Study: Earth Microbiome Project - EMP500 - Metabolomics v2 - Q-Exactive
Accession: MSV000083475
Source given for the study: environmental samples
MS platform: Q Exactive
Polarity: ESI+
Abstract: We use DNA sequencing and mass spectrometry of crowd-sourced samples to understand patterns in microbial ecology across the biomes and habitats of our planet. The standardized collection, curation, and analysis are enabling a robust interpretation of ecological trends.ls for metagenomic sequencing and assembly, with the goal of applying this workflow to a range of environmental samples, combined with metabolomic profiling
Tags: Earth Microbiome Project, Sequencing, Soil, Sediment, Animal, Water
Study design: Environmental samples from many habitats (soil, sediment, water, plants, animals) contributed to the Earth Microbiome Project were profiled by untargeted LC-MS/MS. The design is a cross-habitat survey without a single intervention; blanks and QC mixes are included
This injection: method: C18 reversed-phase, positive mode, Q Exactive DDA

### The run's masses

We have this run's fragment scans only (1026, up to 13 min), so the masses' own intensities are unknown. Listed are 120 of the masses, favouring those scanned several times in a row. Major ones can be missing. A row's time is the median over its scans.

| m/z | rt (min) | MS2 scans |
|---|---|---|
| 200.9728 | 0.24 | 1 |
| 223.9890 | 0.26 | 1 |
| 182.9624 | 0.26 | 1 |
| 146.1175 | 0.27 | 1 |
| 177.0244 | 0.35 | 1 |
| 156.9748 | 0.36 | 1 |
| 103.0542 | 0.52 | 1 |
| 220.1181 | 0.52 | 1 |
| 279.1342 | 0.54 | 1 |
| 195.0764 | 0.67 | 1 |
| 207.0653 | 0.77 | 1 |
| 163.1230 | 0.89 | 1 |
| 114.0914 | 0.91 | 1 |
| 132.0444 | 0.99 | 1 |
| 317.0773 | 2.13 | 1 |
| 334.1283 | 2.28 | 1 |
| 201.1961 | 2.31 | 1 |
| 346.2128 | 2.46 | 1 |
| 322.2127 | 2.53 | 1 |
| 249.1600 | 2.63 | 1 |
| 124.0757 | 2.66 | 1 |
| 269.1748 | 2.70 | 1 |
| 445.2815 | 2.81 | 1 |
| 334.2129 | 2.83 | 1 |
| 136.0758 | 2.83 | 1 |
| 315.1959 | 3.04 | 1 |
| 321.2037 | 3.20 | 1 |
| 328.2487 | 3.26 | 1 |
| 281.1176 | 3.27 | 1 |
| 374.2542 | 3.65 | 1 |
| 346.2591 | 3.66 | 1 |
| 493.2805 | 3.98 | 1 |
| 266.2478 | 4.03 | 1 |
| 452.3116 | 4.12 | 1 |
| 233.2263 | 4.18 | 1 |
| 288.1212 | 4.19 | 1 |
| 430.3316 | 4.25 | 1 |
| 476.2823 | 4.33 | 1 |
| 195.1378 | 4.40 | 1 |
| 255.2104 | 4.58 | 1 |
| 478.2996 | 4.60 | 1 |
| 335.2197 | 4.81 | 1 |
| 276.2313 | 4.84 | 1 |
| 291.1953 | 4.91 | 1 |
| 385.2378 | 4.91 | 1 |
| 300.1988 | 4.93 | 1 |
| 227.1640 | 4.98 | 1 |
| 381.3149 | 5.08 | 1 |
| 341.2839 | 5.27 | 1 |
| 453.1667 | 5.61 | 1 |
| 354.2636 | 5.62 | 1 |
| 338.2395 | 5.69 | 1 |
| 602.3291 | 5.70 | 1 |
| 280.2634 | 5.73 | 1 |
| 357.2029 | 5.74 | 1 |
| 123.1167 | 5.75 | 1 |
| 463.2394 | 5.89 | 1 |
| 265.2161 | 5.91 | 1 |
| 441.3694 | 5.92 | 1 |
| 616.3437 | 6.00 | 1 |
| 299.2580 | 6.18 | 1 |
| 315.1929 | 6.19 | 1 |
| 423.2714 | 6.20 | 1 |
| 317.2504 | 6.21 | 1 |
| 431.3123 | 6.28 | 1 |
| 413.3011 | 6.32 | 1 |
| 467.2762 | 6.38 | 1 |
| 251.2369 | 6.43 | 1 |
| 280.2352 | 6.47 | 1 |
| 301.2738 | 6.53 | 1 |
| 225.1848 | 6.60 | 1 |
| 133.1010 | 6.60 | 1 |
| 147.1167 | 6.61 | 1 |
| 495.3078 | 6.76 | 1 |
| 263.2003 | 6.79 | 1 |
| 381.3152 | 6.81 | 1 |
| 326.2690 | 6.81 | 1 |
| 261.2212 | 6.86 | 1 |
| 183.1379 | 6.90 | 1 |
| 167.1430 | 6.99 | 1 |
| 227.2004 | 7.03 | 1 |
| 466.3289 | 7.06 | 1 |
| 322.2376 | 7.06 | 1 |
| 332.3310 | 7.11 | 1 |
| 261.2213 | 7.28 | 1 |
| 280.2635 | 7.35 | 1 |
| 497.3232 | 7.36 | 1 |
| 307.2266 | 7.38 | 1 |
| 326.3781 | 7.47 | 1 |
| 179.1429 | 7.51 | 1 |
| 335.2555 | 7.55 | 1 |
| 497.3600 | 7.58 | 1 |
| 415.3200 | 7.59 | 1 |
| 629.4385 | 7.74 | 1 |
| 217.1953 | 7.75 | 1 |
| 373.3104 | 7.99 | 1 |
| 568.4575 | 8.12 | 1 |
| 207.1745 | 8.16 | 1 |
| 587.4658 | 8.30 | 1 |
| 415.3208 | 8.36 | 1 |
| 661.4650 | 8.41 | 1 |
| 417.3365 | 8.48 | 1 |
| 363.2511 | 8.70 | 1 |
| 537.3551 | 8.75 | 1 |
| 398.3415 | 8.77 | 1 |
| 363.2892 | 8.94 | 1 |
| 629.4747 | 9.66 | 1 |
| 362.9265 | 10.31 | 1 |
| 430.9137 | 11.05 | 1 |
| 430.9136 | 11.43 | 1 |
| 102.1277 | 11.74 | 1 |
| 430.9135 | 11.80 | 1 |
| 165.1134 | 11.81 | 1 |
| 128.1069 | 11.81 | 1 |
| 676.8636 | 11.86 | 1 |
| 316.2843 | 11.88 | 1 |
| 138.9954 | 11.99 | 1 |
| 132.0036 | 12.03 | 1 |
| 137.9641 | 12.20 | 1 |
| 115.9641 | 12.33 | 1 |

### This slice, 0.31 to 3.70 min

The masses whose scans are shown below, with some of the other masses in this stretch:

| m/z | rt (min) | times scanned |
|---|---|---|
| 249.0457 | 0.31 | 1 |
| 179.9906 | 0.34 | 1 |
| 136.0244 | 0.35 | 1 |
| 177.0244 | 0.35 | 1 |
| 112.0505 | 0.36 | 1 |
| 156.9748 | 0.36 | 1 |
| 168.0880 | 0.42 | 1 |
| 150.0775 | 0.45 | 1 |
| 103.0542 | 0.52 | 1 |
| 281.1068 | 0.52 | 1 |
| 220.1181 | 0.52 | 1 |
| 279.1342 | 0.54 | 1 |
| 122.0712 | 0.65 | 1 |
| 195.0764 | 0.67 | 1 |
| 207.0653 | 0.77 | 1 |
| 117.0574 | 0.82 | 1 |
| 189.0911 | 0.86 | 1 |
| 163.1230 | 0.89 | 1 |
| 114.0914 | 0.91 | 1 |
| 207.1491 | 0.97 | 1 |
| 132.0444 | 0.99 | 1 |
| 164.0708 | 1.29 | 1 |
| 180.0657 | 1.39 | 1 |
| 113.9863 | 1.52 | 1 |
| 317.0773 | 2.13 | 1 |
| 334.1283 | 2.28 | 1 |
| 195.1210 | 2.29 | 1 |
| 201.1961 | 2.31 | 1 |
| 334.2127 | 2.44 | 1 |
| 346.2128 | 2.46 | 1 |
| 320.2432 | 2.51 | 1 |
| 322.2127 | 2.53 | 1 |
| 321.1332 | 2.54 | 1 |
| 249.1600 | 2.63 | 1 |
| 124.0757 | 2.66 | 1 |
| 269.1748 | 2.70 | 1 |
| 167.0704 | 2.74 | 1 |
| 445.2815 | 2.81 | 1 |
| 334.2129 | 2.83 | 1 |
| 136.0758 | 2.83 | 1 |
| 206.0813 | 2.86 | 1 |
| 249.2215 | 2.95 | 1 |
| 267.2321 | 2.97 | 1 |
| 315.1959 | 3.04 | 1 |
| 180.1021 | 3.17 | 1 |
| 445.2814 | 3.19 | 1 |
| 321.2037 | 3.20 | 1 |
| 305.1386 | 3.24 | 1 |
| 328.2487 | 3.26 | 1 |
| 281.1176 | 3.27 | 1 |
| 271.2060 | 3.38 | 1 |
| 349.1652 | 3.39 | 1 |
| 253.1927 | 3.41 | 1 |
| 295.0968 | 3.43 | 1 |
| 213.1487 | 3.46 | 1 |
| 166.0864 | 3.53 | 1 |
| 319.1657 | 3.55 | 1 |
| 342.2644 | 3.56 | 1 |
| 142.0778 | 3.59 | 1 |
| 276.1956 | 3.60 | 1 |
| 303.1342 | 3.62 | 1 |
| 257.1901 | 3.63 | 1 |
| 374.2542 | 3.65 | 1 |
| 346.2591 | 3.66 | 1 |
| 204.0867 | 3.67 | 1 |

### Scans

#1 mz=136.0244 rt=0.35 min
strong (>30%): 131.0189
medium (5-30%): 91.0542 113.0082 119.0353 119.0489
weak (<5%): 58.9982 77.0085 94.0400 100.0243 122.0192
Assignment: Reads as magnesium adduct ion (MgC5H6NO2+).

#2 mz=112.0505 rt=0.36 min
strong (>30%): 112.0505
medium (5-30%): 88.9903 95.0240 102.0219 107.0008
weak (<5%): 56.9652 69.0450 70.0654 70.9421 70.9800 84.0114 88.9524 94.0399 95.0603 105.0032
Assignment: C4H6N3O+; most likely C4H5N3O as [M+H]+. No structure assigned.

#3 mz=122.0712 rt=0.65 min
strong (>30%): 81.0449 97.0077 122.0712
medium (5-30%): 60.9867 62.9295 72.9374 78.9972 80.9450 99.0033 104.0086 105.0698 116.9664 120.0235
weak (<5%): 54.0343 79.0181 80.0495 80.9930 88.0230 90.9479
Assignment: Composition C6H8N3+; not identified further.

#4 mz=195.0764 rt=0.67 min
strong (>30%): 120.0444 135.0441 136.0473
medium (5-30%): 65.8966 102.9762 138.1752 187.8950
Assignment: Best ion formula, uncertain: C9H11N2O3+.

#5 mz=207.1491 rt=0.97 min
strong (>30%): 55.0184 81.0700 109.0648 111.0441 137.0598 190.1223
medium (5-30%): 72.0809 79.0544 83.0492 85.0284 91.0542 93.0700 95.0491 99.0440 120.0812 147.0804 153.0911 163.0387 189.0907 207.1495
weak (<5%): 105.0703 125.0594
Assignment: C12H19N2O+; most likely C12H18N2O as [M+H]+. No structure assigned. Likely class: Benzene and substituted derivatives.
Structure candidates for C12H18N2O [M+H]+, most likely first:
N-(4-aminobutyl)-2-phenylacetamide, NCCCCNC(=O)Cc1ccccc1 (in silico), p=0.20
N-(4-aminobutyl)-4-methylbenzamide, Cc1ccc(C(=O)NCCCCN)cc1 (in silico), p=0.03
none of these, p=0.77
Annotated peaks:
55.0184: C3H3O+
72.0809: C4H10N+
79.0544: C6H7+
81.0700: C6H9+
83.0492: C5H7O+
91.0542: C7H7+
93.0700: C7H9+
95.0491: C6H7O+
105.0703: C8H9+
109.0648: C7H9O+ loss of C5H10N2
120.0812: C8H10N+ loss of C4H9NO
147.0804: C10H11O+ loss of C2H8N2
190.1223: C12H16NO+ loss of NH3
207.1495: C12H19N2O+ (precursor)

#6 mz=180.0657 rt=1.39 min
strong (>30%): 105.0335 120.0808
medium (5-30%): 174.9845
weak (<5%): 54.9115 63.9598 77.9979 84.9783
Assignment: [M+H]+ of C9H9NO3, probably Hippuric acid, O=C(O)CNC(=O)c1ccccc1. Likely class: Benzene and substituted derivatives.
Structure candidates for C9H9NO3 [M+H]+, most likely first:
Hippuric acid, O=C(O)CNC(=O)c1ccccc1, p=0.71
none of these, p=0.29
Annotated peaks:
77.9979: C4NO+
105.0335: C7H5O+ benzoyl

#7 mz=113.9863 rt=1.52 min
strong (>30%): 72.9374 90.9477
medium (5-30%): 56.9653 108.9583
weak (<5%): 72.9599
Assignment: Likely inorganic or metal-containing ion.

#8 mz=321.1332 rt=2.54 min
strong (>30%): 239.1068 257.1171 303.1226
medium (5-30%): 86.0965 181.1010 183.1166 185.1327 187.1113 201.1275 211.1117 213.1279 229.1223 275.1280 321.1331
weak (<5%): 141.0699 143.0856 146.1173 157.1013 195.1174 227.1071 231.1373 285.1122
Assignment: Precursor loses H2O to 303.1226, CH2O2 to 275.1280, CH2O2 + H2O to 257.1171. Fragments with one fitting formula: 86.0965 C5H12N+. No formula scored well. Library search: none.

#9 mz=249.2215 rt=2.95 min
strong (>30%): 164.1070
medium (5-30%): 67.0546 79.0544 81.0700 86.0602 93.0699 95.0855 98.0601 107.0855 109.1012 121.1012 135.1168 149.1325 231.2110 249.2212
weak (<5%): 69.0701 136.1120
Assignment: Composition C17H29O+; not identified further. Some main peaks are unassigned, so the spectrum may be mixed.

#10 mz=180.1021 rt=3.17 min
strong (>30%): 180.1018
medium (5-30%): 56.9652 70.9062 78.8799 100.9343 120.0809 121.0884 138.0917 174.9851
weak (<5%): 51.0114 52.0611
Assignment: C10H14NO2+; most likely C10H13NO2 as [M+H]+. No structure assigned.

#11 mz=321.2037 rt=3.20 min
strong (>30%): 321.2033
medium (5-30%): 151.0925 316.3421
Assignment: Best ion formula, uncertain: C17H30NaO4+. Another ion of the same compound would help confirm this.

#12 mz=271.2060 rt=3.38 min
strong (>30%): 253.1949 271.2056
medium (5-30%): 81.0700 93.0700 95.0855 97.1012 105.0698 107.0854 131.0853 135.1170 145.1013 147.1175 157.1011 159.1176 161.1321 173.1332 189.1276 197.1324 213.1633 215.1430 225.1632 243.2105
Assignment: Composition C19H27O+; not identified further. Likely class: Steroids and steroid derivatives.
Annotated peaks:
81.0700: C6H9+
93.0700: C7H9+
95.0855: C7H11+
97.1012: C7H13+
105.0698: C8H9+
107.0854: C8H11+
131.0853: C10H11+
135.1170: C10H15+
145.1013: C11H13+
147.1175: C11H15+
157.1011: C12H13+
159.1176: C12H15+
161.1321: C12H17+
173.1332: C13H17+ loss of C6H10O
189.1276: C13H17O+ loss of C6H10
197.1324: C15H17+ loss of C4H10O
213.1633: C16H21+ loss of C3H6O
215.1430: C15H19O+ loss of C4H8
225.1632: C17H21+ loss of C2H6O
243.2105: C18H27+ loss of CO
253.1949: C19H25+ loss of H2O
271.2056: C19H27O+ (precursor)

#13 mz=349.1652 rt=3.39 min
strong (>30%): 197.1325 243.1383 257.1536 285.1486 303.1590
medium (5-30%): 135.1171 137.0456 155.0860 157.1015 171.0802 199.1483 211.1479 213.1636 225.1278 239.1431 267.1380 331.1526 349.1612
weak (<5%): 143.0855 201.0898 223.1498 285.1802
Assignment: C19H25O6+; most likely C19H24O6 as [M+H]+. No structure assigned.
Annotated peaks:
135.1171: C10H15+
143.0855: C11H11+
155.0860: C12H11+
157.1015: C12H13+
171.0802: C12H11O+
197.1325: C15H17+
199.1483: C15H19+
211.1479: C16H19+
213.1636: C16H21+
225.1278: C16H17O+
239.1431: C17H19O+
243.1383: C16H19O2+
257.1536: C17H21O2+ loss of C2H4O4
267.1380: C18H19O2+
285.1486: C18H21O3+ loss of CH2O2 + H2O
303.1590: C18H23O4+ loss of CH2O2
349.1612: C19H25O6+ (precursor)

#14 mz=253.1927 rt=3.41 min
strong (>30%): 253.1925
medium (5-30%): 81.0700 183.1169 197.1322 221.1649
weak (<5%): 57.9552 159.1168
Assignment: Fragments with one fitting formula: 159.1168 C12H15+, 81.0700 C6H9+. No formula scored well. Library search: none.

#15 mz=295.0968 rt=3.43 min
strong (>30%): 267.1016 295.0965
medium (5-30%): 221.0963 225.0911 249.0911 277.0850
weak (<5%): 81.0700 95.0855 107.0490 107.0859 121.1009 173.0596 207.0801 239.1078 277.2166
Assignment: Composition C18H15O4+; not identified further.
Annotated peaks:
173.0596: C11H9O2+
207.0801: C15H11O+ loss of C3H4O3
221.0963: C16H13O+ loss of C2H2O3
225.0911: C15H13O2+ loss of C3H2O2
249.0911: C17H13O2+ loss of CH2O2
267.1016: C17H15O3+ loss of CO
277.0850: C18H13O3+ loss of H2O
295.0965: C18H15O4+ (precursor)

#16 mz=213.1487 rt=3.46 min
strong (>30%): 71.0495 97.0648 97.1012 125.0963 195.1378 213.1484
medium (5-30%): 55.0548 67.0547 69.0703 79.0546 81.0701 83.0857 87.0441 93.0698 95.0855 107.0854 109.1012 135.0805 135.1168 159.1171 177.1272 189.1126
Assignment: Level 3: related to the [M+H-H2O]+ ion of 12-Hydroxy lauric acid, O=C(O)CCCCCCCCCCCO, with +O -H2 (+13.9793 Da). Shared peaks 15, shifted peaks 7. That gives C12H21O3+. Treat the relationship as a lead only.
Annotated peaks:
55.0548: C4H7+
67.0547: C5H7+
69.0703: C5H9+
71.0495: C4H7O+
79.0546: C6H7+
81.0701: C6H9+
83.0857: C6H11+
87.0441: C4H7O2+
93.0698: C7H9+
95.0855: C7H11+
97.0648: C6H9O+
97.1012: C7H13+
107.0854: C8H11+
109.1012: C8H13+
125.0963: C8H13O+ loss of C4H8O2
135.0805: C9H11O+
135.1168: C10H15+ loss of C2H6O3
177.1272: C12H17O+ loss of 2 H2O
195.1378: C12H19O2+ loss of H2O
213.1484: C12H21O3+ (precursor)

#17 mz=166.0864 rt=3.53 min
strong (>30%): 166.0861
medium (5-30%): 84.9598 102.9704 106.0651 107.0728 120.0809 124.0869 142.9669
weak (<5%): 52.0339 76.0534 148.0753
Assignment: C9H12NO2+; most likely C9H11NO2 as [M+H]+. No structure assigned.
Structure candidates for C9H11NO2 [M+H]+, most likely first:
3-(4-Aminophenyl)propionic acid, Nc1ccc(CCC(=O)O)cc1, p=0.42
3-(3-aminophenyl)propanoic acid, Nc1cccc(CCC(=O)O)c1, p=0.03
none of these, p=0.55
Annotated peaks:
106.0651: C7H8N+ loss of C2H4O2
107.0728: C7H9N+•
120.0809: C8H10N+ loss of CH2O2
148.0753: C9H10NO+ loss of H2O
166.0861: C9H12NO2+ (precursor)

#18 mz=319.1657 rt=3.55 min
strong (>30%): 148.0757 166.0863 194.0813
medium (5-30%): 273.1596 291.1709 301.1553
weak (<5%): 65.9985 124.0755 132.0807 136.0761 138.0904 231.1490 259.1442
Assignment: C17H23N2O4+; most likely C17H22N2O4 as [M+H]+. No structure assigned.
Annotated peaks:
124.0755: C7H10NO+
136.0761: C8H10NO+
148.0757: C9H10NO+
166.0863: C9H12NO2+
194.0813: C10H12NO3+
231.1490: C14H19N2O+ loss of C3H4O3
259.1442: C15H19N2O2+ loss of C2H4O2
273.1596: C16H21N2O2+ loss of CH2O2
291.1709: C16H23N2O3+ loss of CO
301.1553: C17H21N2O3+ loss of H2O

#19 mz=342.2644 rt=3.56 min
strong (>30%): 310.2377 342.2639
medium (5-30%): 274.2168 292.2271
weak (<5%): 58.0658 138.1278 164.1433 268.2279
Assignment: Composition C19H36NO4+; not identified further.
Annotated peaks:
274.2168: C18H28NO+
292.2271: C18H30NO2+
310.2377: C18H32NO3+ loss of CH4O
342.2639: C19H36NO4+ (precursor)

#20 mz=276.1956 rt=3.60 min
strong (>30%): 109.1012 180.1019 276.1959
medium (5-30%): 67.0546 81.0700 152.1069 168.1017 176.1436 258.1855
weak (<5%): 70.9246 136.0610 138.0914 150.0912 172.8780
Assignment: Composition C17H26NO2+; not identified further.
Annotated peaks:
67.0546: C5H7+
81.0700: C6H9+
109.1012: C8H13+
138.0914: C8H12NO+
152.1069: C9H14NO+
168.1017: C9H14NO2+
176.1436: C12H18N+
180.1019: C10H14NO2+ loss of C7H12
258.1855: C17H24NO+ loss of H2O
276.1959: C17H26NO2+ (precursor)

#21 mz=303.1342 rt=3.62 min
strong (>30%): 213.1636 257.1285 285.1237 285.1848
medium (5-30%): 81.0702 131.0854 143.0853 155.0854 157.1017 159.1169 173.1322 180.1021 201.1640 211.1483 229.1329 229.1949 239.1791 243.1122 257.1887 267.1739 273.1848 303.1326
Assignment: C16H19N2O4+; most likely C16H18N2O4 as [M+H]+. No structure assigned.
Annotated peaks:
81.0702: C6H9+
131.0854: C10H11+
143.0853: C11H11+
155.0854: C12H11+
157.1017: C12H13+
159.1169: C12H15+
173.1322: C13H17+
180.1021: C10H14NO2+
229.1329: C14H17N2O+ loss of C2H2O3
243.1122: C14H15N2O2+ loss of C2H4O2
257.1285: C15H17N2O2+ loss of CH2O2
285.1237: C16H17N2O3+ loss of H2O
303.1326: C16H19N2O4+ (precursor)

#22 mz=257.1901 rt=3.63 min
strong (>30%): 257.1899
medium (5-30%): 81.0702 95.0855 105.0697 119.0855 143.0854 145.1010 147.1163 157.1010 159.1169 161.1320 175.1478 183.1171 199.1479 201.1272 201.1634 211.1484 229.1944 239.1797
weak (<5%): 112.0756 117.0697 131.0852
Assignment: Composition C18H25O+; not identified further.
Annotated peaks:
81.0702: C6H9+
95.0855: C7H11+
105.0697: C8H9+
117.0697: C9H9+
119.0855: C9H11+
131.0852: C10H11+
143.0854: C11H11+
145.1010: C11H13+
147.1163: C11H15+
157.1010: C12H13+
159.1169: C12H15+ loss of C6H10O
161.1320: C12H17+ loss of C6H8O
175.1478: C13H19+ loss of C5H6O
183.1171: C14H15+ loss of C4H10O
199.1479: C15H19+ loss of C3H6O
201.1272: C14H17O+ loss of C4H8
201.1634: C15H21+ loss of C3H4O
211.1484: C16H19+ loss of C2H6O
229.1944: C17H25+ loss of CO
239.1797: C18H23+ loss of H2O
257.1899: C18H25O+ (precursor)

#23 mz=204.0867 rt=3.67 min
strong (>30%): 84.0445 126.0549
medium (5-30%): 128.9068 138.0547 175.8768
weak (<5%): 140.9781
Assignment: [M+H-H2O]+ of C8H15NO6; probably N-acetylglucosamine, CC(=O)NC1C(O)OC(CO)C(O)C1O or a near isomer. Likely class: Organooxygen compounds.
Structure candidates for C8H15NO6 [M+H-H2O]+, most likely first:
N-acetylglucosamine, CC(=O)NC1C(O)OC(CO)C(O)C1O, p=0.22
N-Acetyl-D-Mannosamine, CC(=O)NC(C=O)C(O)C(O)C(O)CO, p=0.05
none of these, p=0.73
Annotated peaks:
84.0445: C4H6NO+
126.0549: C6H8NO2+ loss of C2H6O3
138.0547: C7H8NO2+

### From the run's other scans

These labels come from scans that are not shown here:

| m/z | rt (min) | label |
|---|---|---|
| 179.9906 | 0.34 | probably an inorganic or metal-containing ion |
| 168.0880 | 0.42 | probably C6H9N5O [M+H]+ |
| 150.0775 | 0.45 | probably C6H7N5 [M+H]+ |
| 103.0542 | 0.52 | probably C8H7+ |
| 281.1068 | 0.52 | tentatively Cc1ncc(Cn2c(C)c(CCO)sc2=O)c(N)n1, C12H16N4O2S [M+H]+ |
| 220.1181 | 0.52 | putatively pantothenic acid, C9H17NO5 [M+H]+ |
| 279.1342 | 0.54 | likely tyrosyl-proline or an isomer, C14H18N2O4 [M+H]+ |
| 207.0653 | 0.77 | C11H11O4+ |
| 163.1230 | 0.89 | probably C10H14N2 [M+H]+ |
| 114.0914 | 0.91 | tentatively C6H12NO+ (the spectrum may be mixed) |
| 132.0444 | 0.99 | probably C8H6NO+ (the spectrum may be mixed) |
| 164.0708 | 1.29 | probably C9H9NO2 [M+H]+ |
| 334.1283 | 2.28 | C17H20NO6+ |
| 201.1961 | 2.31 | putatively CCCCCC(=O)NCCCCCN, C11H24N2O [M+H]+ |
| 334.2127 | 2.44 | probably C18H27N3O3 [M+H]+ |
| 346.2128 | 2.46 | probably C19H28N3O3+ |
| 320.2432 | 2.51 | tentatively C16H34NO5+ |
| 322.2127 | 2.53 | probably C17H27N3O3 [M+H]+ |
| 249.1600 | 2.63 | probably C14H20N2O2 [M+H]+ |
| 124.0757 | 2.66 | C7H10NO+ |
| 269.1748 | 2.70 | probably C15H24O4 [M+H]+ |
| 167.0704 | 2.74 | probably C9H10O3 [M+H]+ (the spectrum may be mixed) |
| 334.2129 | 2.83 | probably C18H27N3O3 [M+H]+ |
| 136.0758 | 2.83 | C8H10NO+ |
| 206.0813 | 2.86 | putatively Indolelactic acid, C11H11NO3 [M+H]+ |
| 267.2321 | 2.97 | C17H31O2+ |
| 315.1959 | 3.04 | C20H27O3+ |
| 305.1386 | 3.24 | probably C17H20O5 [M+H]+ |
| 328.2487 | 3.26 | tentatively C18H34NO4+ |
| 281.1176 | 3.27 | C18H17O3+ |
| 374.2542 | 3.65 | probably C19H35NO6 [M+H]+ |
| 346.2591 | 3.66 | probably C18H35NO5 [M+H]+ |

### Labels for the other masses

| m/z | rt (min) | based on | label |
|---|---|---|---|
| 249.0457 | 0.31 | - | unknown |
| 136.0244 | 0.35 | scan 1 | probably a magnesium adduct ion |
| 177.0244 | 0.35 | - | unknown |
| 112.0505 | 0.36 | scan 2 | probably C4H5N3O [M+H]+ |
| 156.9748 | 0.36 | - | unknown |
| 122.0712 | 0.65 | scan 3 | probably C6H8N3+ |
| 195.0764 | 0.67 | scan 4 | tentatively C9H11N2O3+ |
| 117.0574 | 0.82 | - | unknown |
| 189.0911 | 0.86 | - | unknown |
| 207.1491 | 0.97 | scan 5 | probably C12H18N2O [M+H]+ |
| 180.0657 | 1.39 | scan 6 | likely Hippuric acid, C9H9NO3 [M+H]+ |
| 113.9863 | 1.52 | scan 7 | probably an inorganic or metal-containing ion |
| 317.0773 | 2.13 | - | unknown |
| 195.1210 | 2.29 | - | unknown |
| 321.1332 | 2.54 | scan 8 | unknown |
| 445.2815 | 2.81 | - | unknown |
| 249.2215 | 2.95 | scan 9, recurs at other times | probably C17H29O+ (the spectrum may be mixed) (perhaps background, or a peak's tail) |
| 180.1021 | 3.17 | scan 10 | probably C10H13NO2 [M+H]+ |
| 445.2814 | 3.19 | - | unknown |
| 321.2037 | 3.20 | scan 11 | tentatively C17H30NaO4+ |
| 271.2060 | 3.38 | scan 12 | C19H27O+ |
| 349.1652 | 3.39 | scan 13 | probably C19H24O6 [M+H]+ |
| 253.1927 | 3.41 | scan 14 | unknown |
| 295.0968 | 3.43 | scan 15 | C18H15O4+ |
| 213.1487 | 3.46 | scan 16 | C12H21O3+ |
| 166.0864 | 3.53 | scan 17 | probably C9H11NO2 [M+H]+ |
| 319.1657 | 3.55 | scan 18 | probably C17H22N2O4 [M+H]+ |
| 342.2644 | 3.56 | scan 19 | C19H36NO4+ |
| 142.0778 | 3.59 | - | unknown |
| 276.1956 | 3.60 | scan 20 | C17H26NO2+ |
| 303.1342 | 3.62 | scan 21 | probably C16H18N2O4 [M+H]+ |
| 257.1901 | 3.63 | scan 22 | C18H25O+ |
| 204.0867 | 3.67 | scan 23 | likely N-acetylglucosamine or an isomer, C8H15NO6 [M+H-H2O]+ |